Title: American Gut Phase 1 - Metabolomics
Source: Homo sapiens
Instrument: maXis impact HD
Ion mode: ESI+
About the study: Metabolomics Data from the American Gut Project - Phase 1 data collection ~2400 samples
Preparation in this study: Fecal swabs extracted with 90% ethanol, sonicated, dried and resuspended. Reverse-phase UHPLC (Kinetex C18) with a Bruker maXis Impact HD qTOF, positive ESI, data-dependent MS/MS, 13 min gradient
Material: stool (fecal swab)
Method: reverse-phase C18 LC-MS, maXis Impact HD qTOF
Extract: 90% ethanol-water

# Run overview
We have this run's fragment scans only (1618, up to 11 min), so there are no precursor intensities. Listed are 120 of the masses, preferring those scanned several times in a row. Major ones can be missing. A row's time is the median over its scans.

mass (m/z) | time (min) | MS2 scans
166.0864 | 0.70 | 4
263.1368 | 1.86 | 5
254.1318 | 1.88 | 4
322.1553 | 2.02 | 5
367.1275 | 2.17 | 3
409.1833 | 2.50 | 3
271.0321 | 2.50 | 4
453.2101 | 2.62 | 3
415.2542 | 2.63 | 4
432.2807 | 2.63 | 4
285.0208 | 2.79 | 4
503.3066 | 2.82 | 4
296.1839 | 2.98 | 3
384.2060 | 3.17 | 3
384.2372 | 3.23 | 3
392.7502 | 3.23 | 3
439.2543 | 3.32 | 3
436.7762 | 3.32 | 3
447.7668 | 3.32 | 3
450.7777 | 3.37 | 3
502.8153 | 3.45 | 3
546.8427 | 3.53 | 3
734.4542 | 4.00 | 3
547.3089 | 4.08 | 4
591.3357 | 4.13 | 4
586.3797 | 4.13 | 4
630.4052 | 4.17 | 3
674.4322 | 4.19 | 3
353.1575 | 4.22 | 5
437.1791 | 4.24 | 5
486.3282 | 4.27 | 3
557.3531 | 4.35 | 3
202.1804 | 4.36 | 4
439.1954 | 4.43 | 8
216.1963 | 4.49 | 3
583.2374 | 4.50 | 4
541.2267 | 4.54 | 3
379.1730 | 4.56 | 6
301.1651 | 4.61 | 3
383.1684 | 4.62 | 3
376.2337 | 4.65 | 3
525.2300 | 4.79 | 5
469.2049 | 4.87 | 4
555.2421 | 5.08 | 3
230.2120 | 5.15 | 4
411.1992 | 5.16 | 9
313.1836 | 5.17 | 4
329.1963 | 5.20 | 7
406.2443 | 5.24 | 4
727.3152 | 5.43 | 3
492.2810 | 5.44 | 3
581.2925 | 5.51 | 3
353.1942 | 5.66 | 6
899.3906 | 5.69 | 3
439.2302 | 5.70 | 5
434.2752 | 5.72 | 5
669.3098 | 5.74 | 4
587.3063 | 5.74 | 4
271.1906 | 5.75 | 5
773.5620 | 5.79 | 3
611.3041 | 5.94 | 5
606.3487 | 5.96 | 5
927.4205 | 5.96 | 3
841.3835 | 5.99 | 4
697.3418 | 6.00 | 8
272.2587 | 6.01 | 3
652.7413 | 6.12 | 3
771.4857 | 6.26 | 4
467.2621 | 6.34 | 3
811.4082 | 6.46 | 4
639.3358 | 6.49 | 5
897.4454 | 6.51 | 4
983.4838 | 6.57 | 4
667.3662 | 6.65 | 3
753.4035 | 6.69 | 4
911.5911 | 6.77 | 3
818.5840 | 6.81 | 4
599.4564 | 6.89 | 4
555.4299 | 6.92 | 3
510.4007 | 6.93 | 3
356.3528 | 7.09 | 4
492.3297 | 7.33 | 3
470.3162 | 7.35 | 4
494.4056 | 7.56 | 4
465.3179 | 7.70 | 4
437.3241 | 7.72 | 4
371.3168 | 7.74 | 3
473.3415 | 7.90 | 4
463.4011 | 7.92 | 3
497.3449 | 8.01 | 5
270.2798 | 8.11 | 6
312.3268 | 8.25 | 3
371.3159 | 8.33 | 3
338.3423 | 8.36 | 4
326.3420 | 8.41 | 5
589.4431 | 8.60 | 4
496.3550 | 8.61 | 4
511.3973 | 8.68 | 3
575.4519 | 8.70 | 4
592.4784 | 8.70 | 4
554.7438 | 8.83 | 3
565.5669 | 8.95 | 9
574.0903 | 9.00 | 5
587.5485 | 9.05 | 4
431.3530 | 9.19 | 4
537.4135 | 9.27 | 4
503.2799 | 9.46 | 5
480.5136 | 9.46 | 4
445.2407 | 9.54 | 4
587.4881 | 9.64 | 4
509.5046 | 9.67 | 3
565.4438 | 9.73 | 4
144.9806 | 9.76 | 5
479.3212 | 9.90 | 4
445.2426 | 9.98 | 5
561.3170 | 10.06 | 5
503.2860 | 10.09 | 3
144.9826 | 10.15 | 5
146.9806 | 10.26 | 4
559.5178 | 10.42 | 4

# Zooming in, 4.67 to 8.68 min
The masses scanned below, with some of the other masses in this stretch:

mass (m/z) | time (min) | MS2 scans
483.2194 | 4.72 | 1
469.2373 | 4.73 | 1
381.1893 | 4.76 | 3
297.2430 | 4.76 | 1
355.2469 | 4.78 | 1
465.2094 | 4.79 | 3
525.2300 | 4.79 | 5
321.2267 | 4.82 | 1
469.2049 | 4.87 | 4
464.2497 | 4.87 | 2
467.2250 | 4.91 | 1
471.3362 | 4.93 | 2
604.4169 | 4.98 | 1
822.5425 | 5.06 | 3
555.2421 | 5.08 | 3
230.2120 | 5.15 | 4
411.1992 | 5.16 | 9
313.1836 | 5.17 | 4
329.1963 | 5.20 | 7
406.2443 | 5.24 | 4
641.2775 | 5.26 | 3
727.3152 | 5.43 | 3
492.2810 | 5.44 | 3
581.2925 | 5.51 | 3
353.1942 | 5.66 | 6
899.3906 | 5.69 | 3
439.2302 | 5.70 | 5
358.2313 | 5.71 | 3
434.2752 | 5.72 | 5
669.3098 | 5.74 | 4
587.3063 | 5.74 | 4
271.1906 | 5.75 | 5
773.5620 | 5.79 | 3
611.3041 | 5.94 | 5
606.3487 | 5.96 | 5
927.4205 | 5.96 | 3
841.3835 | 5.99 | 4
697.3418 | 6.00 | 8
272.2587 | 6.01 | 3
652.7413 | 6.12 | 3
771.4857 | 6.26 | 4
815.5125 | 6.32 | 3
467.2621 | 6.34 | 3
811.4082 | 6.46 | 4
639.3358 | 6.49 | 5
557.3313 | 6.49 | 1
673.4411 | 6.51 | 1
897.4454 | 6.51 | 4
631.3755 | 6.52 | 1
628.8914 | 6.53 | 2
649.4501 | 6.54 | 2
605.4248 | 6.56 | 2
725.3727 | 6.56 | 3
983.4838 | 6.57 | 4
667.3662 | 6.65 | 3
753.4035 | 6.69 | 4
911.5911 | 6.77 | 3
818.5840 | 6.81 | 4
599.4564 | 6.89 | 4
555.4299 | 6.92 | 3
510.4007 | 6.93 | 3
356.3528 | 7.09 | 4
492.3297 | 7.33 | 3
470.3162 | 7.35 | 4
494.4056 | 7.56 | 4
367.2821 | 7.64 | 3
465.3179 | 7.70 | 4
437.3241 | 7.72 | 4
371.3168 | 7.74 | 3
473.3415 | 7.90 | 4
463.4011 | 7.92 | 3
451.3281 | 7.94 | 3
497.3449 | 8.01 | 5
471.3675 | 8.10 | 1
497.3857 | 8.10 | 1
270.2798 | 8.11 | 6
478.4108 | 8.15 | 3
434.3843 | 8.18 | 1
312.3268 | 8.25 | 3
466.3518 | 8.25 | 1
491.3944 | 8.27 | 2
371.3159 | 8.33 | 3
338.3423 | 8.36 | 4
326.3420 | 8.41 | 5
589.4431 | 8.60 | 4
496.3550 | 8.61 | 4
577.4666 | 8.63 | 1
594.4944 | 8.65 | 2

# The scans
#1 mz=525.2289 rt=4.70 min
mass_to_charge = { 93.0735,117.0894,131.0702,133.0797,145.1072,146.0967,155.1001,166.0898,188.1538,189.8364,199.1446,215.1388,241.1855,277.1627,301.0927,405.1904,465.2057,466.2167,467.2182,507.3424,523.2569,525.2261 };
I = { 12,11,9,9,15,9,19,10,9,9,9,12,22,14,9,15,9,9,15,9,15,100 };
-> Ion formula probably C24H38NaO11+. A better scan would help confirm this.

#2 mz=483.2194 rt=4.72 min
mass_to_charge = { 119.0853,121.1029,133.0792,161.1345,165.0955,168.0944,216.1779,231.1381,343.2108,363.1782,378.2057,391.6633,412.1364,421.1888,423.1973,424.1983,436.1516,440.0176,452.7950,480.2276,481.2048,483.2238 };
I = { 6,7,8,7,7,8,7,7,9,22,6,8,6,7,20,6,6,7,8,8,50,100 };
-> Precursor loses C2H4O2 to 423.1973. Small ions: 119.0853 C9H11+.

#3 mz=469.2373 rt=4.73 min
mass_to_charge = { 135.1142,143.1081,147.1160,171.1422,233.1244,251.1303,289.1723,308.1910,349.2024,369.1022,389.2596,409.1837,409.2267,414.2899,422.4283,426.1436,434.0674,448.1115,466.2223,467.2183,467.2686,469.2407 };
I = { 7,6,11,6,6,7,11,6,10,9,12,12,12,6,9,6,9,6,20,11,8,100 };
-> Precursor loses C6H12O6 to 289.1723. Small ions: 147.1160 C11H15+.

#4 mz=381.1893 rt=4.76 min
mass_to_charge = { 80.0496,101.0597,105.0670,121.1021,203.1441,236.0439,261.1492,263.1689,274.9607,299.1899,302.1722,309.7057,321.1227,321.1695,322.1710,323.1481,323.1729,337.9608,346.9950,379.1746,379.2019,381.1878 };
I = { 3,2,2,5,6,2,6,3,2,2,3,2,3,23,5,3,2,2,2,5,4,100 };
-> Ion formula C18H30NaO7+; adduct and structure open. A better scan would help confirm this.

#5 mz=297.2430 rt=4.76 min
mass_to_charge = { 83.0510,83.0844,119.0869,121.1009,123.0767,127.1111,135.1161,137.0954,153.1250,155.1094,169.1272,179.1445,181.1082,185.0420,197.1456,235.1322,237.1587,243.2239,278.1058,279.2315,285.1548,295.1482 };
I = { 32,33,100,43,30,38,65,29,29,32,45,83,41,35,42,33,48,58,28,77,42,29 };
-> Ion formula probably C18H33O3+.

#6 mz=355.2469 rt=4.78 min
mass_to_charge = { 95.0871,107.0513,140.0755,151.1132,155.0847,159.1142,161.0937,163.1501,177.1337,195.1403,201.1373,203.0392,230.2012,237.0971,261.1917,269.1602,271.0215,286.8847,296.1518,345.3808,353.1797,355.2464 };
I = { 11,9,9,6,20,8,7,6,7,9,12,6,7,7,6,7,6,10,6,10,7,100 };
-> Ion formula probably C18H36NaO5+. This ion alone may not settle the call.

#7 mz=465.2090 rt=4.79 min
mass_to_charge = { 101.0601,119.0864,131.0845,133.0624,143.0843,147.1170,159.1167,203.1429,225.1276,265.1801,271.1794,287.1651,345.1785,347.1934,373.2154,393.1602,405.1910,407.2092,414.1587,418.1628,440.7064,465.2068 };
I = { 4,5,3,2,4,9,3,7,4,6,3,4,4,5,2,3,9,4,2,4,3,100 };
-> Ion formula probably C22H34NaO9+. A better scan would help confirm this.

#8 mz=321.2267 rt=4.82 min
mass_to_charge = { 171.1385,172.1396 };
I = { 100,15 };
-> Likely 2-[2-[2-(2-hydroxyethoxy)ethoxy]ethoxy]ethyl octanoate, CCCCCCCC(=O)OCCOCCOCCOCCO (C16H32O6, [M+H]+). (p = 0.74). Likely class: Fatty Acyls. A better scan would help confirm this.
Chance of each structure for C16H32O6 [M+H]+:
  2-[2-[2-(2-hydroxyethoxy)ethoxy]ethoxy]ethyl octanoate, CCCCCCCC(=O)OCCOCCOCCOCCO (74%)
  none of these (26%)
Annotated peaks:
  m/z 171.1385 C10H19O2+ (*CCOC(=O)CCCCCCC)

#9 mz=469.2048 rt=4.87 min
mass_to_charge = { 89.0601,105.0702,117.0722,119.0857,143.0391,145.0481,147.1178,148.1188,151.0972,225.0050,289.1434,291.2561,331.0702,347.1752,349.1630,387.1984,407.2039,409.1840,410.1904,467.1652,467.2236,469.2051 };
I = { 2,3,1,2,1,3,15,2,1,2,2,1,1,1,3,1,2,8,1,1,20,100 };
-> Ion formula probably C21H34NaO10+. A better scan would help confirm this.

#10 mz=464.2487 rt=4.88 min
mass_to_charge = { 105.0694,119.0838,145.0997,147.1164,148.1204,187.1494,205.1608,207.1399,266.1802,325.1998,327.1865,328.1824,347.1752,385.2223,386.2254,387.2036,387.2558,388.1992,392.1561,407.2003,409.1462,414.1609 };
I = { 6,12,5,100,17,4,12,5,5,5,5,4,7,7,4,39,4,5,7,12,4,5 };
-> C21H38NO10+; most likely C21H34O10 as [M+NH4]+. No structure assigned. A better scan would help confirm this. (p = 0.86).
Annotated peaks:
  m/z 105.0694 C8H9+
  m/z 147.1164 C11H15+
  m/z 325.1998 C18H29O5+
  m/z 385.2223 C20H33O7+ loss of CH5NO3
  m/z 392.1561 C16H26NO10+ loss of C5H12

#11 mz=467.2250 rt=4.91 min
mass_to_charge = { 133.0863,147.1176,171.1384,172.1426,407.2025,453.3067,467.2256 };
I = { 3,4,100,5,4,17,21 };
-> Ion formula probably C22H36NaO9+. A better scan would help confirm this. (p = 0.79).
Annotated peaks:
  m/z 171.1384 C10H19O2+
  m/z 407.2025 C20H32NaO7+ loss of C2H4O2
  m/z 467.2256 C22H36NaO9+ (precursor)

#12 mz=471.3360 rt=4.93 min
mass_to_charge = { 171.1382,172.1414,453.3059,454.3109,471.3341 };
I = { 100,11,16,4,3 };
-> Small ions: 171.1382 C10H19O2+. Formula candidates: C24H47N4O3S+ 0.19.

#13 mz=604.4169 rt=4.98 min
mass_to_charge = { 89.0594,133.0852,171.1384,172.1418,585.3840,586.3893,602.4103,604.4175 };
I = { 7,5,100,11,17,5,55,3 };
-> Small ions: 171.1384 C10H19O2+, 89.0594 C4H9O2+.

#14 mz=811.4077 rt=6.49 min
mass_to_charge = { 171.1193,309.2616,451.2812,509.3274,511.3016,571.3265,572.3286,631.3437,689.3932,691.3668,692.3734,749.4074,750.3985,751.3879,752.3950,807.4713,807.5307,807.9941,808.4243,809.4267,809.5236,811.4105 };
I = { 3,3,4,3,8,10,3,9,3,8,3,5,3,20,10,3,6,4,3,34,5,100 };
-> Ion formula probably C39H64NaO16+. A better scan would help confirm this. (p = 0.81).
Annotated peaks:
  m/z 451.2812 C27H40NaO4+
  m/z 511.3016 C29H44NaO6+
  m/z 571.3265 C31H48NaO8+
  m/z 631.3437 C33H52NaO10+
  m/z 689.3932 C31H61O16+
  m/z 749.4074 C38H62NaO13+ loss of CH2O3
  m/z 811.4105 C39H64NaO16+ (precursor)

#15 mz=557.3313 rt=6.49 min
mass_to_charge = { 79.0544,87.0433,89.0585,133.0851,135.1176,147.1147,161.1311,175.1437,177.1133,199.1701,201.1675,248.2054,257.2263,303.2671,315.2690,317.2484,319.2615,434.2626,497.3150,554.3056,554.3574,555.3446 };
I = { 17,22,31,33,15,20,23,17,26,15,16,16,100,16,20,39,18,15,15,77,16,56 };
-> Ion formula probably C29H49O10+.

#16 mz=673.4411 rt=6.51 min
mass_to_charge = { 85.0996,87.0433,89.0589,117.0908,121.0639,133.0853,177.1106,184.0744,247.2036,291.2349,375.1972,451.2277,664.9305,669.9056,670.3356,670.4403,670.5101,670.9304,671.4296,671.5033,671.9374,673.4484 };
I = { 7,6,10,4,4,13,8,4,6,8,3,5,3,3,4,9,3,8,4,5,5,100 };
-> Small ions: 89.0589 C4H9O2+, 87.0433 C4H7O2+. Commonly read as 89.0589 (polyethylene glycol unit), though other structures fit.

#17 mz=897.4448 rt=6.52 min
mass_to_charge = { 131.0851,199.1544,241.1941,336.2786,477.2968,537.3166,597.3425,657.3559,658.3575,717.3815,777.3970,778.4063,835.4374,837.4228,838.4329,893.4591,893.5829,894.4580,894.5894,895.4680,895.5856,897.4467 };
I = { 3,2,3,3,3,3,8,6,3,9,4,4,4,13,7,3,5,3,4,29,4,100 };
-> Ion formula probably C43H70NaO18+. A better scan would help confirm this. (p = 0.79).
Annotated peaks:
  m/z 131.0851 C10H11+
  m/z 241.1941 C18H25+
  m/z 537.3166 C31H46NaO6+
  m/z 597.3425 C26H54NaO13+
  m/z 657.3559 C35H54NaO10+
  m/z 658.3575 C33H54O13+•
  m/z 717.3815 C37H58NaO12+
  m/z 777.3970 C39H62NaO14+
  m/z 778.4063 C39H63NaO14+•
  m/z 837.4228 C41H66NaO16+ loss of C2H4O2
  m/z 897.4467 C43H70NaO18+ (precursor)

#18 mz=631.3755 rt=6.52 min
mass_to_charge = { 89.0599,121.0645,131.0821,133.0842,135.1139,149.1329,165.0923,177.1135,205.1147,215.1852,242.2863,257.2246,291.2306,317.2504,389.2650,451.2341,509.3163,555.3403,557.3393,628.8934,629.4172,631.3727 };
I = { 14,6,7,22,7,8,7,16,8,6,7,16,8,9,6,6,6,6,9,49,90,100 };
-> Small ions: 149.1329 C11H17+, 89.0599 C4H9O2+. Commonly read as 89.0599 (polyethylene glycol unit), though other structures fit.

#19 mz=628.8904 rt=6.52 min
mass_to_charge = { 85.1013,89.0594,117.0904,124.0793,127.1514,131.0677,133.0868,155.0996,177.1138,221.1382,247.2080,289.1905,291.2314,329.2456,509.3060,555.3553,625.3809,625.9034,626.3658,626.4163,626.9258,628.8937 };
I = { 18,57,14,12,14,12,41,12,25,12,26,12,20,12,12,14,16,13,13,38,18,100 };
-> Small ions: 89.0594 C4H9O2+, 85.1013 C6H13+. Commonly read as 89.0594 (polyethylene glycol unit), though other structures fit.

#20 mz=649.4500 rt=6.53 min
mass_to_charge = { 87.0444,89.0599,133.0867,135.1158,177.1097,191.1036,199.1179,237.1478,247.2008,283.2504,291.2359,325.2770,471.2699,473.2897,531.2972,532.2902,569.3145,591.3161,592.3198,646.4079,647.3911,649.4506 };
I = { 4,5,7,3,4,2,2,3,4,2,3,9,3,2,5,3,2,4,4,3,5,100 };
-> Ion formula probably C32H66NaO11+. A better scan would help confirm this.

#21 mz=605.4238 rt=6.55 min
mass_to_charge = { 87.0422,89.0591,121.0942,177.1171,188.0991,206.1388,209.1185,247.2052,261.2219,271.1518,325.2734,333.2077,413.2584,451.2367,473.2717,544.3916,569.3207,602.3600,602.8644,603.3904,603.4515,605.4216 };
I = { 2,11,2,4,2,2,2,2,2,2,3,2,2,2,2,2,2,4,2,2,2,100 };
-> Tentatively Polidocanol, CCCCCCCCCCCCOCCOCCOCCOCCOCCOCCOCCOCCOCCO or a related isomer (C30H62O10, [M+Na]+).

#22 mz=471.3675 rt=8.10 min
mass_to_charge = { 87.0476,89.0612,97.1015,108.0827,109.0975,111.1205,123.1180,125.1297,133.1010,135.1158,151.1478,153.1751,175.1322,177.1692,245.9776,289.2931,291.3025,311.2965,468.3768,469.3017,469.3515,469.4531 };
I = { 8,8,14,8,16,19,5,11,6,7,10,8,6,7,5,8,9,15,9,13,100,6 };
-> C27H51O6+; most likely C27H50O6 as [M+H]+. No structure assigned.

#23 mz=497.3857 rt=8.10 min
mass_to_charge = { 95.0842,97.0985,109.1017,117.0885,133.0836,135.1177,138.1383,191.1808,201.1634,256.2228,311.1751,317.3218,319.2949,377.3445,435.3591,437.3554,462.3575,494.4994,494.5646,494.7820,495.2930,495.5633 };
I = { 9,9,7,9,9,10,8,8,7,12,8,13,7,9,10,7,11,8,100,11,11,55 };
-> Precursor loses C6H12O6 to 317.3218. Small ions: 109.1017 C8H13+.

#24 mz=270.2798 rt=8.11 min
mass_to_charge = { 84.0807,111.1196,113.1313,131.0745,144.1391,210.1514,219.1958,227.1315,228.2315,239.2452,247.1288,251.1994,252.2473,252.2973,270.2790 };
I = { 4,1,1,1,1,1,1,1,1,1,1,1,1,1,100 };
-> Ion formula C17H36NO+; adduct and structure open. A better scan would help confirm this.

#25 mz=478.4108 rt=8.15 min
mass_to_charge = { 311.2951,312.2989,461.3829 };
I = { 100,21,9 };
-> Ion formula C26H56NO6+; adduct and structure open. Some main peaks are unassigned, so the spectrum may be mixed.

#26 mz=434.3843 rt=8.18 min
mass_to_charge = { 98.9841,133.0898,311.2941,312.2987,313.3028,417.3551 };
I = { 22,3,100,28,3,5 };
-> Ion formula C24H52NO5+; adduct and structure open. Some main peaks are unassigned, so the spectrum may be mixed.

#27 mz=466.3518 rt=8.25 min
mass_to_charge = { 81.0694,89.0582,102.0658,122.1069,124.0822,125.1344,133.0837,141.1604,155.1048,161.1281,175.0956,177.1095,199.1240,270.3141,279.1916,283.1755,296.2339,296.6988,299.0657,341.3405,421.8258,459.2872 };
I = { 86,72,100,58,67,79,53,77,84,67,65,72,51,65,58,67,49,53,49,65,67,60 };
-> Ion formula probably C27H48NO5+. A better scan would help confirm this.

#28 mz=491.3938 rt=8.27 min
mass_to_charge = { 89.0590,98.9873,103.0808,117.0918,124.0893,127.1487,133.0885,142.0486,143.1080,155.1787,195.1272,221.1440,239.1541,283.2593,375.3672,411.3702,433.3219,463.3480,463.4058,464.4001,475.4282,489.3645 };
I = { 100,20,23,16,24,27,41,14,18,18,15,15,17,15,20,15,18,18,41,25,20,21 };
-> Ion formula probably C27H55O7+.

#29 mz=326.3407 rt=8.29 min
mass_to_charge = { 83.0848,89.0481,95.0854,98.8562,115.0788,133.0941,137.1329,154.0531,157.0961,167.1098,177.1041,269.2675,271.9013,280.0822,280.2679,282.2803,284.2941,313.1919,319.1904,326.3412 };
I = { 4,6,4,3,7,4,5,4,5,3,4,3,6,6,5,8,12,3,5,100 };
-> Ion formula probably C21H44NO+. A better scan would help confirm this.

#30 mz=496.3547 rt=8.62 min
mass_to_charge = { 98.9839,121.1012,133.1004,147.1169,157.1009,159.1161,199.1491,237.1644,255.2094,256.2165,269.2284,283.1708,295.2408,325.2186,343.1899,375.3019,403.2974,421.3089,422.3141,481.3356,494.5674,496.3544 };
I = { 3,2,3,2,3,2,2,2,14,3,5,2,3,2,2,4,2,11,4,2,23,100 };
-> Small ions: 159.1161 C12H15+, 157.1009 C12H13+, 147.1169 C11H15+, 121.1012 C9H13+.

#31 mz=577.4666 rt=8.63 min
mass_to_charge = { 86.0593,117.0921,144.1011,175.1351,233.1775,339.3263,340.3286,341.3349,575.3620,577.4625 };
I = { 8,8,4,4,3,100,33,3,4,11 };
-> Ion formula probably C32H65O8+. A better scan would help confirm this. (p = 0.79).
Annotated peaks:
  m/z 339.3263 C22H43O2+
  m/z 577.4625 C32H65O8+ (precursor)

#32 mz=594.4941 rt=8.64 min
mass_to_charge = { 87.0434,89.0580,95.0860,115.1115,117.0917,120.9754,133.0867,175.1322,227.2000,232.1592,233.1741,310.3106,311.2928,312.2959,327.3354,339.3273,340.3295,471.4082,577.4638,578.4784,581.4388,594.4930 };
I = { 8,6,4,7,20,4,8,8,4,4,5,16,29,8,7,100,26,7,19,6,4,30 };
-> C32H68NO8+; most likely C32H64O8 as [M+NH4]+. No structure assigned.

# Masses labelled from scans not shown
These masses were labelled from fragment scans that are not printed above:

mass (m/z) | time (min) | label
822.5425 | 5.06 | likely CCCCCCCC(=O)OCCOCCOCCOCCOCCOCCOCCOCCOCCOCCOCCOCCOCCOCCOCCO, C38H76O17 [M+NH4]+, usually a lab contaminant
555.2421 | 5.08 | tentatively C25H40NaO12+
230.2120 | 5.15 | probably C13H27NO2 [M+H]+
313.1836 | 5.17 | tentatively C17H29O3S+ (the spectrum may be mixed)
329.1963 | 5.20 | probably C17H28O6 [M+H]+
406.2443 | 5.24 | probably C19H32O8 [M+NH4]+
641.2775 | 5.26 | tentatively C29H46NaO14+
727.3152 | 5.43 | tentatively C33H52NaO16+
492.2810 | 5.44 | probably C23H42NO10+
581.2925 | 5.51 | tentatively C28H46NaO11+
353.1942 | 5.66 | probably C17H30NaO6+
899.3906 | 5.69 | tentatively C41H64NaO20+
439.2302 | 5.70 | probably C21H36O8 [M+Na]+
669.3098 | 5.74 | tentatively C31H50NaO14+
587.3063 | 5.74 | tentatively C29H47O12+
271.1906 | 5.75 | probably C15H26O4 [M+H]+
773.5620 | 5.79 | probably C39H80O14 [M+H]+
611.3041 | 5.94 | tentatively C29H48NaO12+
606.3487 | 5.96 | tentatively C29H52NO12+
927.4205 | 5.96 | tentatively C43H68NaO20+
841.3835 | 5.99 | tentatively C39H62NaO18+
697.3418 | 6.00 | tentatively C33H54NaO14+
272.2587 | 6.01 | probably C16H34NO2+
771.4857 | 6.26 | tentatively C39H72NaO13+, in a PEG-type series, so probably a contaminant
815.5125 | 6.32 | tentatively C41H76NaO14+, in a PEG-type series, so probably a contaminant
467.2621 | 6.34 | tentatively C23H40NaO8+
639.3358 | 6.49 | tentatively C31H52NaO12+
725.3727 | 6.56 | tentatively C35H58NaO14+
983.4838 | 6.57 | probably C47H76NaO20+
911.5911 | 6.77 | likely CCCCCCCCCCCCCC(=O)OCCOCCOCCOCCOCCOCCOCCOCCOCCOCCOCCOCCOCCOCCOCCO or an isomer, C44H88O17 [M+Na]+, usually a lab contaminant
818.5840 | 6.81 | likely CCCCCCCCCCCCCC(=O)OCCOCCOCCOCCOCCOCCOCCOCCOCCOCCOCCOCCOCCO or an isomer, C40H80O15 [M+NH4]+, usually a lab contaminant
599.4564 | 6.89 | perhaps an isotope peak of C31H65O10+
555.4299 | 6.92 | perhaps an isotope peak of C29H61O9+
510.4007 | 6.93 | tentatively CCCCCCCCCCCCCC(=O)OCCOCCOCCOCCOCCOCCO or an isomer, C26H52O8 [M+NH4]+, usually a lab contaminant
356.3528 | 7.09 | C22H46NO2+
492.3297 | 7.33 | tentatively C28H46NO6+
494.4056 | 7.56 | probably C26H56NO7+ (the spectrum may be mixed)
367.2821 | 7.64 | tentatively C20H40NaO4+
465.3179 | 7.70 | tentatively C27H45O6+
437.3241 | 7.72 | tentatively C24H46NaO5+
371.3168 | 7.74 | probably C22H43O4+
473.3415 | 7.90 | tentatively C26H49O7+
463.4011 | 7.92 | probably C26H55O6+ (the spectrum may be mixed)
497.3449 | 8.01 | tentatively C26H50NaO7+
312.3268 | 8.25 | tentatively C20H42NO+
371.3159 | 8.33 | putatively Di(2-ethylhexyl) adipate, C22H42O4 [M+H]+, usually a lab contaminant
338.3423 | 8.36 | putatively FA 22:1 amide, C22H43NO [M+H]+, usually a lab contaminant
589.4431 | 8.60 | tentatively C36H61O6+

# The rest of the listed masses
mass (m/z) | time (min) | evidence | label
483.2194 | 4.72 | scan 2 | unknown
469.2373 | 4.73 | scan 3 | unknown
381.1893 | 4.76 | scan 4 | probably C18H30NaO7+
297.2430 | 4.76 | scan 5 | tentatively C18H33O3+
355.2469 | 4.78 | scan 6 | tentatively C18H36NaO5+
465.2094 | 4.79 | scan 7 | tentatively C22H34NaO9+
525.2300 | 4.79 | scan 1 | tentatively C24H38NaO11+
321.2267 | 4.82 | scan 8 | likely 2-[2-[2-(2-hydroxyethoxy)ethoxy]ethoxy]ethyl octanoate, C16H32O6 [M+H]+, usually a lab contaminant
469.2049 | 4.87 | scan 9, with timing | probably [M+Na]+ of the molecule that gives 464.2497 (C21H34O10)
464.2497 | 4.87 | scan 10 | probably C21H34O10 [M+NH4]+
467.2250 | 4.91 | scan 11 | tentatively C22H36NaO9+
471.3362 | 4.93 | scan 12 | unknown
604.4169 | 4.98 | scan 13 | unknown
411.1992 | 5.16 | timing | probably [M+Na]+ of the molecule that gives 406.2443 (C19H32O8)
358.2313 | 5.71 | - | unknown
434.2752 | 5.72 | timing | probably [M+NH4]+ of the molecule that gives 439.2302 (C21H36O8)
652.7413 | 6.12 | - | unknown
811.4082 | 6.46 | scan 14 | tentatively C39H64NaO16+
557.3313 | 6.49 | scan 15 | tentatively C29H49O10+
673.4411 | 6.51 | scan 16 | unknown
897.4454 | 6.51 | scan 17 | tentatively C43H70NaO18+
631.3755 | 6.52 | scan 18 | unknown
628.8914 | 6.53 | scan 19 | unknown
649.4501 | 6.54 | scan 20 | tentatively C32H66NaO11+
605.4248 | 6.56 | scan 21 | tentatively Polidocanol or an isomer, C30H62O10 [M+Na]+, usually a lab contaminant
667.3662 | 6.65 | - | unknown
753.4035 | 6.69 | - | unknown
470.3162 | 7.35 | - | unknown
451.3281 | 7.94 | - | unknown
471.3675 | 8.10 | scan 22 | probably C27H50O6 [M+H]+
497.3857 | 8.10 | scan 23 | unknown
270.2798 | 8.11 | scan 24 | probably C17H36NO+
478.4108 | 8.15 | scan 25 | probably C26H56NO6+ (the spectrum may be mixed)
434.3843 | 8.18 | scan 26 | probably C24H52NO5+ (the spectrum may be mixed)
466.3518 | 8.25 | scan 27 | tentatively C27H48NO5+
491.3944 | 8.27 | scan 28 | tentatively C27H55O7+
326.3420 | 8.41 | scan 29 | tentatively C21H44NO+
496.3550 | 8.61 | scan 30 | unknown
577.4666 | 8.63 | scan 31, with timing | probably [M+H]+ of the molecule that gives 594.4944 (C32H64O8)
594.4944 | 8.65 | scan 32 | probably C32H64O8 [M+NH4]+

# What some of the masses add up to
- At 4.87 min, 2 masses probably come from one molecule, C21H34O10: 464.2497 [M+NH4]+ and 469.2049 [M+Na]+.
- At 5.24 min, 2 masses probably come from one molecule, C19H32O8: 406.2443 [M+NH4]+ and 411.1992 [M+Na]+.
- At 5.70 min, 2 masses probably come from one molecule, C21H36O8: 439.2302 [M+Na]+ and 434.2752 [M+NH4]+.
- At 8.65 min, 2 masses probably come from one molecule, C32H64O8: 594.4944 [M+NH4]+ and 577.4666 [M+H]+.